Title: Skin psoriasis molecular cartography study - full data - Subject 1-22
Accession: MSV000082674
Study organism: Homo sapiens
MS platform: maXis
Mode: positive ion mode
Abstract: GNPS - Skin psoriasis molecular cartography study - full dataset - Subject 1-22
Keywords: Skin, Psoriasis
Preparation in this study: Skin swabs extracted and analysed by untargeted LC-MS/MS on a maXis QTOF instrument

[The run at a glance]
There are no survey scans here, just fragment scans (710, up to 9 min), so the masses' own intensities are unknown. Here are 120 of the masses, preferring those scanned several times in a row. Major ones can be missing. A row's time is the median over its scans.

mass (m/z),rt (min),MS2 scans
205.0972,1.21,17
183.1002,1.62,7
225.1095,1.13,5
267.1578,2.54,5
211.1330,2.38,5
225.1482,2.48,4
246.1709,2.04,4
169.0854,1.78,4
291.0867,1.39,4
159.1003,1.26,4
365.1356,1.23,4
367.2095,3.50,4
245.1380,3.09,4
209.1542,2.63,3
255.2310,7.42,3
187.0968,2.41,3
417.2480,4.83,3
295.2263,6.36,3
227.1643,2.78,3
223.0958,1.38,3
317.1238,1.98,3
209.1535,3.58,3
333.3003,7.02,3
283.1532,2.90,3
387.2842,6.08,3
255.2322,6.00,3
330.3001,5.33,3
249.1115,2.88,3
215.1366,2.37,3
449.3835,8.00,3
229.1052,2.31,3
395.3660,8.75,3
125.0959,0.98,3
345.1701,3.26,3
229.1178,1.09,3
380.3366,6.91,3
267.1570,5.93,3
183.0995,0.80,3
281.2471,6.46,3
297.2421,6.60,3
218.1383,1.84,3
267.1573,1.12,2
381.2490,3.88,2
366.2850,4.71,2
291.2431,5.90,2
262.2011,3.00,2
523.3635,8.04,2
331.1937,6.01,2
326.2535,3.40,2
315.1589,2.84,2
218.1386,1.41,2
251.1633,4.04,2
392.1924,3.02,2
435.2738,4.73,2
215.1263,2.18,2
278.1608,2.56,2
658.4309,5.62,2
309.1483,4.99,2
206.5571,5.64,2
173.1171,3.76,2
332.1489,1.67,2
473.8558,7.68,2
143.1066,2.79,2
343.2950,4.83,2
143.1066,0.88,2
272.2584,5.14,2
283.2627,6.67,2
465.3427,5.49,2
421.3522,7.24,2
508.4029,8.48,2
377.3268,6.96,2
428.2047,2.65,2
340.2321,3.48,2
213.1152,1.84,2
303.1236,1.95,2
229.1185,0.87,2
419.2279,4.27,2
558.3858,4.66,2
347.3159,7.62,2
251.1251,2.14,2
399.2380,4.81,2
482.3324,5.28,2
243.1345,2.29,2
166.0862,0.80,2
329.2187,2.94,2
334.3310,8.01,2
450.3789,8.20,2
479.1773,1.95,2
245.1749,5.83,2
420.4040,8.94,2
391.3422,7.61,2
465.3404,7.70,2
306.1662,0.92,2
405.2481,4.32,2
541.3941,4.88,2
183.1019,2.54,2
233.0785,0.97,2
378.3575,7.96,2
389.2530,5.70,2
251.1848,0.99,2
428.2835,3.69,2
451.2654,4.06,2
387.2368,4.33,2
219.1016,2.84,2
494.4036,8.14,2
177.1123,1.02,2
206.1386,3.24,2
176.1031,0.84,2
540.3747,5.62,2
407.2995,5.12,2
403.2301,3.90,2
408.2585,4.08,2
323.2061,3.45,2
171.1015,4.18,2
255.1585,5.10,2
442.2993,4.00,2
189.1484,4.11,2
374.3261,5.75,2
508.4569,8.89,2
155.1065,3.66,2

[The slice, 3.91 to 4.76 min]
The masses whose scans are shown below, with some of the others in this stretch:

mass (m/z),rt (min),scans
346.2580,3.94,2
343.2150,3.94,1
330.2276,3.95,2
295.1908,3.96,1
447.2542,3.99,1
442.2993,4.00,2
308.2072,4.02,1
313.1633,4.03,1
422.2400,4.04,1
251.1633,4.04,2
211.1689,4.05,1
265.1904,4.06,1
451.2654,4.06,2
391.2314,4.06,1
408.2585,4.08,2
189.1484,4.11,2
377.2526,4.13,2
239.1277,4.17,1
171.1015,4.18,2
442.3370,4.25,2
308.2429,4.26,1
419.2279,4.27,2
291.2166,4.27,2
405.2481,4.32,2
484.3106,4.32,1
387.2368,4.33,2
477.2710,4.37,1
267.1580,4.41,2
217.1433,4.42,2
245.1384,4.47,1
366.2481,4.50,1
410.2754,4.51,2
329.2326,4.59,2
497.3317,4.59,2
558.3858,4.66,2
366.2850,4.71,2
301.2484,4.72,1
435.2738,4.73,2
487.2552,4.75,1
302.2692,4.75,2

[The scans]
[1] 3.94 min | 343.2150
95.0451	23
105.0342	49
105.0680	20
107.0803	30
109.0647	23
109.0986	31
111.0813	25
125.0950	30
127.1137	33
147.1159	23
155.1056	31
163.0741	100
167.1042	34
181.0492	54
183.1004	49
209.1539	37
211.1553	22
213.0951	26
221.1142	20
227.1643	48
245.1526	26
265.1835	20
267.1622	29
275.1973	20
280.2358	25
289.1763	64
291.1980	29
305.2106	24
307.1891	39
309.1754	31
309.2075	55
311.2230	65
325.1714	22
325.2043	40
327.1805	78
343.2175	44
Losses from the precursor: H2O to 325.2043. Low-mass fragments fit 111.0813 C7H11O+, 107.0803 C3H11N2O2+. Formula: undetermined. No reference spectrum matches.

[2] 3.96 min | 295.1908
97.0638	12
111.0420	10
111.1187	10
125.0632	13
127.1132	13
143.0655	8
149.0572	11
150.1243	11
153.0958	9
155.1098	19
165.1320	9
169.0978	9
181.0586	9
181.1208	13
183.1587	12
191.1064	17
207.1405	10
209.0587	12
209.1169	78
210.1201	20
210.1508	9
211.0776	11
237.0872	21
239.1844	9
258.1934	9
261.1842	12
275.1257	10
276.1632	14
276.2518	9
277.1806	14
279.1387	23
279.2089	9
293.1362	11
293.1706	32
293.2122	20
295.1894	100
Best ion formula, uncertain: C17H27O4+.

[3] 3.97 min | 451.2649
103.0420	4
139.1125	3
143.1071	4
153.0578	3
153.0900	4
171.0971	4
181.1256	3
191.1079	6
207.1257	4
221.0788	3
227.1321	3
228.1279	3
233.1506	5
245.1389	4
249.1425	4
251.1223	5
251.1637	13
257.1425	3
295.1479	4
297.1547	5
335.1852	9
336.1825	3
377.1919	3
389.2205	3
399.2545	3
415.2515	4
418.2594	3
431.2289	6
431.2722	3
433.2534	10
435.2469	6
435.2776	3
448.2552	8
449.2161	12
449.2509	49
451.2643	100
Losses from the precursor: H2O to 433.2534. Low-mass fragments fit 143.1071 C8H15O2+, 139.1125 C9H15O+. Formula: undetermined. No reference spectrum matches.

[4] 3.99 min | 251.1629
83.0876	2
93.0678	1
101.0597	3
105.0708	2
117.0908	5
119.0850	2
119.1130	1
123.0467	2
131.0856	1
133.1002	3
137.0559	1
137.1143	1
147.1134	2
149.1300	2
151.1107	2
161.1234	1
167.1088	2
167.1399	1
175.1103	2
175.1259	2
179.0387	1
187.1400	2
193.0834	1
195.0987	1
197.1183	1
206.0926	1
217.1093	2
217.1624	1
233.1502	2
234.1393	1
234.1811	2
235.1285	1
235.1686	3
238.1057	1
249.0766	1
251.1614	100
Candidate ion formulas, none certain: C15H23O3+ 0.82. If C15H23O3+: peaks explained: 197.1183 C11H17O3+, 175.1103 C12H15O+, 151.1107 C10H15O+, 133.1002 C10H13+, 131.0856 C10H11+, 119.0850 C9H11+, 117.0908 C6H13O2+, 105.0708 C8H9+, 101.0597 C5H9O2+. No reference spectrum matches.

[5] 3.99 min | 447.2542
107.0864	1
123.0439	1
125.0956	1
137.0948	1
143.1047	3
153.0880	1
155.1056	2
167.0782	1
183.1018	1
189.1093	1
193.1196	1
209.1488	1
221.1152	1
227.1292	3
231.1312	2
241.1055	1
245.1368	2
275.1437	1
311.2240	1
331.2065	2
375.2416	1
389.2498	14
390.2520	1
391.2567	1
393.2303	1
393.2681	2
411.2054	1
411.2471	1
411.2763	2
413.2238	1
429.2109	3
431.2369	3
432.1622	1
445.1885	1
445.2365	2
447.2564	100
Best ion formula, uncertain: C20H40NaO9+. This scan alone may not settle the call.

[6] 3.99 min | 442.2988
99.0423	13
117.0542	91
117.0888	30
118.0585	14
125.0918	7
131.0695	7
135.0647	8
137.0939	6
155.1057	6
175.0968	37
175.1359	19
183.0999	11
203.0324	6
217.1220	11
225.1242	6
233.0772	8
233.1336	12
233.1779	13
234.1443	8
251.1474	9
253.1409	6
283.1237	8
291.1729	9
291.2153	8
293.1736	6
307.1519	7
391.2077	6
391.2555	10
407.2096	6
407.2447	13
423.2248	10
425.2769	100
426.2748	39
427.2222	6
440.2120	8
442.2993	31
Ion C20H44NO9+, likely [M+NH4]+ of C20H40O9; structure open. This scan alone may not settle the call.
Fragment ions: 117.0542 C5H9O3+; 131.0695 C6H11O3+; 135.0647 C5H11O4+; 155.1057 C9H15O2+; 175.0968 C8H15O4+; 175.1359 C12H17N+•; 183.0999 C10H15O3+; 217.1220 C14H17O2+; 233.1336 C18H17+; 233.1779 C15H23NO+•; 251.1474 C11H23O6+; 291.2153 C15H31O5+; 425.2769 C20H41O9+ (NH3 lost); 442.2993 C20H44NO9+ (precursor)
Possible structures for C20H40O9 [M+NH4]+ (probability): CC(O)COC(C)COC(C)COC(C)COC(C)COC(C)COCC(=O)O (in silico) (13%); CC(CO)OCC(C)OCC(C)OCC(C)OCC(C)OCC(C)OCC(=O)O (in silico) (4%); none of these (83%)

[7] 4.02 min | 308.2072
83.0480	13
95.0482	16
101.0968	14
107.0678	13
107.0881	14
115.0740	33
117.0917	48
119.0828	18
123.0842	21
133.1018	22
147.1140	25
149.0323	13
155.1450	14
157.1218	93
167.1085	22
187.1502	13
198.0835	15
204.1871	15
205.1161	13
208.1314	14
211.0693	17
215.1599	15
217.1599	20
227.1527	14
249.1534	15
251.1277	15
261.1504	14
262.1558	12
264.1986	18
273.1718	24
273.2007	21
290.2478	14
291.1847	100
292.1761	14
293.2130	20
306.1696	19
Composition C14H30NO6+; not identified further. This scan alone may not settle the call.

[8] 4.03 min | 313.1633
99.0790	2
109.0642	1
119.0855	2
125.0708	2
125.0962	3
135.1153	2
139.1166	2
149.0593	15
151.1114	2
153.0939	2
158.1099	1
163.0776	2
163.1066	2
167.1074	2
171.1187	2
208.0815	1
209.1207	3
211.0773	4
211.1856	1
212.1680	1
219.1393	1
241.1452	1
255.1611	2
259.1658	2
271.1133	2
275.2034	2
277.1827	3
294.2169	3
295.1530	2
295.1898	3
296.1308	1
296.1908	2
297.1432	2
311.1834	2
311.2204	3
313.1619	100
Best ion formula, uncertain: C14H26NaO6+. This ion alone may not settle the call.

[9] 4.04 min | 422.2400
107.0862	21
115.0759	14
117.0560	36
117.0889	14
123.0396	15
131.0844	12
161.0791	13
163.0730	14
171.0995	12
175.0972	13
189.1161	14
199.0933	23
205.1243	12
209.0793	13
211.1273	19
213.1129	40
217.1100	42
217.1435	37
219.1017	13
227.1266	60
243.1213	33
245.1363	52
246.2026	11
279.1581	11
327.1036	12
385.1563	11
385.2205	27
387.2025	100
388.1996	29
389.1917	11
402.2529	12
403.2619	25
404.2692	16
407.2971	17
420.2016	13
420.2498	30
Losses from the precursor: H2O + NH3 to 387.2025. Low-mass fragments fit 115.0759 C6H11O2+, 107.0862 C8H11+. Formula: undetermined. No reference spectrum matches.

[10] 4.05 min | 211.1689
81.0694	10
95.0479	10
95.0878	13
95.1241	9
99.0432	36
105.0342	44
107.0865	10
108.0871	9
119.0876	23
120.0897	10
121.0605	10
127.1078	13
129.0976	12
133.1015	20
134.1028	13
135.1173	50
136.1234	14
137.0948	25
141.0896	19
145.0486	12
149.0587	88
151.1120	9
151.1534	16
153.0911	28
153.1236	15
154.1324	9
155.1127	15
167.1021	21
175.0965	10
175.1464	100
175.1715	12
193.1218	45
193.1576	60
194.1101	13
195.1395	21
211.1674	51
Composition C13H23O2+; not identified further.

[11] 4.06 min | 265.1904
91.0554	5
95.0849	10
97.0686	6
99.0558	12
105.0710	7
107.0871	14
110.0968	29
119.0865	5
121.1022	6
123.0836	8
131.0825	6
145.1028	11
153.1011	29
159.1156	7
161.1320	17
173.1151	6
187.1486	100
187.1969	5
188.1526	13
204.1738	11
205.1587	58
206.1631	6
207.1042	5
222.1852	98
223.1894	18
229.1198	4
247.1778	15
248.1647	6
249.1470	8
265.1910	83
Composition C15H25N2O2+; not identified further.
Fragment ions: 95.0849 C7H11+; 99.0558 C4H7N2O+; 110.0968 C7H12N+; 119.0865 C9H11+; 153.1011 C8H13N2O+; 159.1156 C12H15+; 161.1320 C12H17+; 187.1486 C14H19+ (CH6N2O2 lost); 204.1738 C14H22N+ (CH3NO2 lost); 205.1587 C14H21O+ (CH4N2O lost); 222.1852 C14H24NO+ (HNCO lost); 248.1647 C15H22NO2+ (NH3 lost); 265.1910 C15H25N2O2+ (precursor)

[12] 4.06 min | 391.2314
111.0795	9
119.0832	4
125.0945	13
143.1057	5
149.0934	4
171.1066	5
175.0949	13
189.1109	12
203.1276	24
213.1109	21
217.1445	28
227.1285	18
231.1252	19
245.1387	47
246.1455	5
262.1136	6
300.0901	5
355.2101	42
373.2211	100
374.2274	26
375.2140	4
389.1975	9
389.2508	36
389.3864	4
Best ion formula, uncertain: C19H35O8+.
Fragment ions: 111.0795 C7H11O+; 143.1057 C8H15O2+; 175.0949 C8H15O4+; 189.1109 C9H17O4+; 203.1276 C10H19O4+; 213.1109 C11H17O4+; 217.1445 C11H21O4+; 227.1285 C12H19O4+; 245.1387 C12H21O5+; 355.2101 C19H31O6+ (2 H2O lost); 373.2211 C19H33O7+ (H2O lost)

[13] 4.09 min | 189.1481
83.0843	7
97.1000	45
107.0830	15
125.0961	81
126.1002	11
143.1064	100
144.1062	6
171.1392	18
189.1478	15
Ion C10H21O3+, likely [M+H]+ of C10H20O3; structure open. This scan alone may not settle the call.
Fragment ions: 83.0843 C6H11+; 97.1000 C7H13+ (C3H8O3 lost); 125.0961 C8H13O+; 143.1064 C8H15O2+ (C2H6O lost); 189.1478 C10H21O3+ (precursor)
Possible structures for C10H20O3 [M+H]+ (probability): r-ethyl-3-hydroxyoctanoate, CCCCCC(O)CC(=O)OCC (20%); ethyl 8-hydroxyoctanoate, CCOC(=O)CCCCCCCO (7%); ethyl 5-hydroxyoctanoate, CCCC(O)CCCC(=O)OCC (3%); none of these (70%)

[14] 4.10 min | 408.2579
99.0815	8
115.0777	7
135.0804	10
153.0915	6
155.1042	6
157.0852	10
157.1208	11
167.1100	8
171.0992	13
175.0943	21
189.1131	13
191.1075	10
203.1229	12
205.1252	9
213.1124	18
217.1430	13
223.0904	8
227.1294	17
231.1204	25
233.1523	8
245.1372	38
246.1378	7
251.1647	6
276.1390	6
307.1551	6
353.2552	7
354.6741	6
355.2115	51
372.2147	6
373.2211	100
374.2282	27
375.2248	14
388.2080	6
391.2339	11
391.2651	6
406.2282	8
Best ion formula, uncertain: C20H34N5O4+. This scan alone may not settle the call.
Fragment ions: 135.0804 C9H11O+; 153.0915 C9H13O2+; 157.0852 C8H13O3+; 191.1075 C12H15O2+; 227.1294 C15H17NO+•; 233.1523 C15H21O2+; 251.1647 C15H23O3+; 353.2552 C18H33N4O3+ (C2HNO lost); 355.2115 C20H27N4O2+ (2 H2O + NH3 lost); 373.2211 C20H29N4O3+ (H2O + NH3 lost); 374.2282 C20H30N4O3+•; 391.2339 C20H31N4O4+ (NH3 lost)

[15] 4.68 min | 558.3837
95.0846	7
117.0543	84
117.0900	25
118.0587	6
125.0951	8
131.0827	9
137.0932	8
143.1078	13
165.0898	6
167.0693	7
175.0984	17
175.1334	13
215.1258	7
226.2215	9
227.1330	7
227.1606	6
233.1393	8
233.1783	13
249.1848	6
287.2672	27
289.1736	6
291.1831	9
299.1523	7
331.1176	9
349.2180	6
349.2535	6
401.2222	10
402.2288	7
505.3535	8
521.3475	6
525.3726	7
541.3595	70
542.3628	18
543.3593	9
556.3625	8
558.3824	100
Composition C26H56NO11+; not identified further.
Fragment ions: 95.0846 C7H11+; 117.0543 C5H9O3+; 117.0900 C6H13O2+; 125.0951 C8H13O+; 165.0898 C10H13O2+; 167.0693 C9H11O3+; 175.0984 C11H13NO+•; 175.1334 C9H19O3+; 215.1258 C11H19O4+; 233.1393 C11H21O5+; 233.1783 C15H23NO+•; 249.1848 C16H25O2+; 291.1831 C17H25NO3+•; 541.3595 C26H53O11+ (NH3 lost); 558.3824 C26H56NO11+ (precursor)

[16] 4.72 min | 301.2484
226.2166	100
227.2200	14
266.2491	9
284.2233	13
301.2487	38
Ion C16H33N2O3+, likely [M+H]+ of C16H32N2O3; structure open. Class: Carboxylic acids and derivatives.
Fragment ions: 226.2166 C14H28NO+ (C2H5NO2 lost); 284.2233 C16H30NO3+ (NH3 lost); 301.2487 C16H33N2O3+ (precursor)
Possible structures for C16H32N2O3 [M+H]+ (probability): 2-[2-(dodecanoylamino)ethylamino]acetic acid, CCCCCCCCCCCC(=O)NCCNCC(=O)O (15%); none of these (85%)

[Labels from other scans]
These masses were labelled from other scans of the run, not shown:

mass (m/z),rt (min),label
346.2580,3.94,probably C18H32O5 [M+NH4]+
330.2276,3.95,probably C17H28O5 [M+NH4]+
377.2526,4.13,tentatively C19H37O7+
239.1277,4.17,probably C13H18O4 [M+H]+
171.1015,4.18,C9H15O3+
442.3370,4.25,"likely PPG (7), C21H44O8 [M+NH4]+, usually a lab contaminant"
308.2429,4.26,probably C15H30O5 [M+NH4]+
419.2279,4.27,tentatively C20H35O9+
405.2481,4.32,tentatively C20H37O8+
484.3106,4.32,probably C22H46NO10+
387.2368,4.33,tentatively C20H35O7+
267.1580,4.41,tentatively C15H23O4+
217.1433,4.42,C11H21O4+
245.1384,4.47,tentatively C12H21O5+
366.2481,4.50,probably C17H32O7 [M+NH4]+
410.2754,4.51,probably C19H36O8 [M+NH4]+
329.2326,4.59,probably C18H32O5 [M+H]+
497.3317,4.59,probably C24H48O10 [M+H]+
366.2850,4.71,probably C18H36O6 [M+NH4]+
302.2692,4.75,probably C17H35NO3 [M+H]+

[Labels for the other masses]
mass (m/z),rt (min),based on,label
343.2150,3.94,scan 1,unassigned
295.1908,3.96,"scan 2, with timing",probably [M+H-H2O]+ of the molecule that gives 330.2276 (C17H28O5)
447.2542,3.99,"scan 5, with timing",probably [M+Na]+ of the molecule that gives 442.2993 (C20H40O9)
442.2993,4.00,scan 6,probably C20H40O9 [M+NH4]+
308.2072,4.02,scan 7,probably C14H30NO6+
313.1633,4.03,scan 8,tentatively C14H26NaO6+
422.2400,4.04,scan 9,unassigned
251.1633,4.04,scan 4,unassigned
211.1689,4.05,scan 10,probably C13H23O2+
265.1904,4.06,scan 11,C15H25N2O2+
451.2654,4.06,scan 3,unassigned
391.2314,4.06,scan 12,tentatively C19H35O8+
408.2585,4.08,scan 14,tentatively C20H34N5O4+
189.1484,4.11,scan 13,probably C10H20O3 [M+H]+
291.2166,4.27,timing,probably [M+H]+ of the molecule that gives 308.2429 (C15H30O5)
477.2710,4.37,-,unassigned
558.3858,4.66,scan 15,C26H56NO11+
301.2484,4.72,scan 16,probably C16H32N2O3 [M+H]+
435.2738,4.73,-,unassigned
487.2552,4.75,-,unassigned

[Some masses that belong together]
- At 3.95 min, 2 masses probably come from one molecule, C17H28O5: 330.2276 [M+NH4]+ and 295.1908 [M+H-H2O]+.
- At 4.00 min, 2 masses probably come from one molecule, C20H40O9: 442.2993 [M+NH4]+ and 447.2542 [M+Na]+.
- At 4.26 min, 2 masses probably come from one molecule, C15H30O5: 308.2429 [M+NH4]+ and 291.2166 [M+H]+.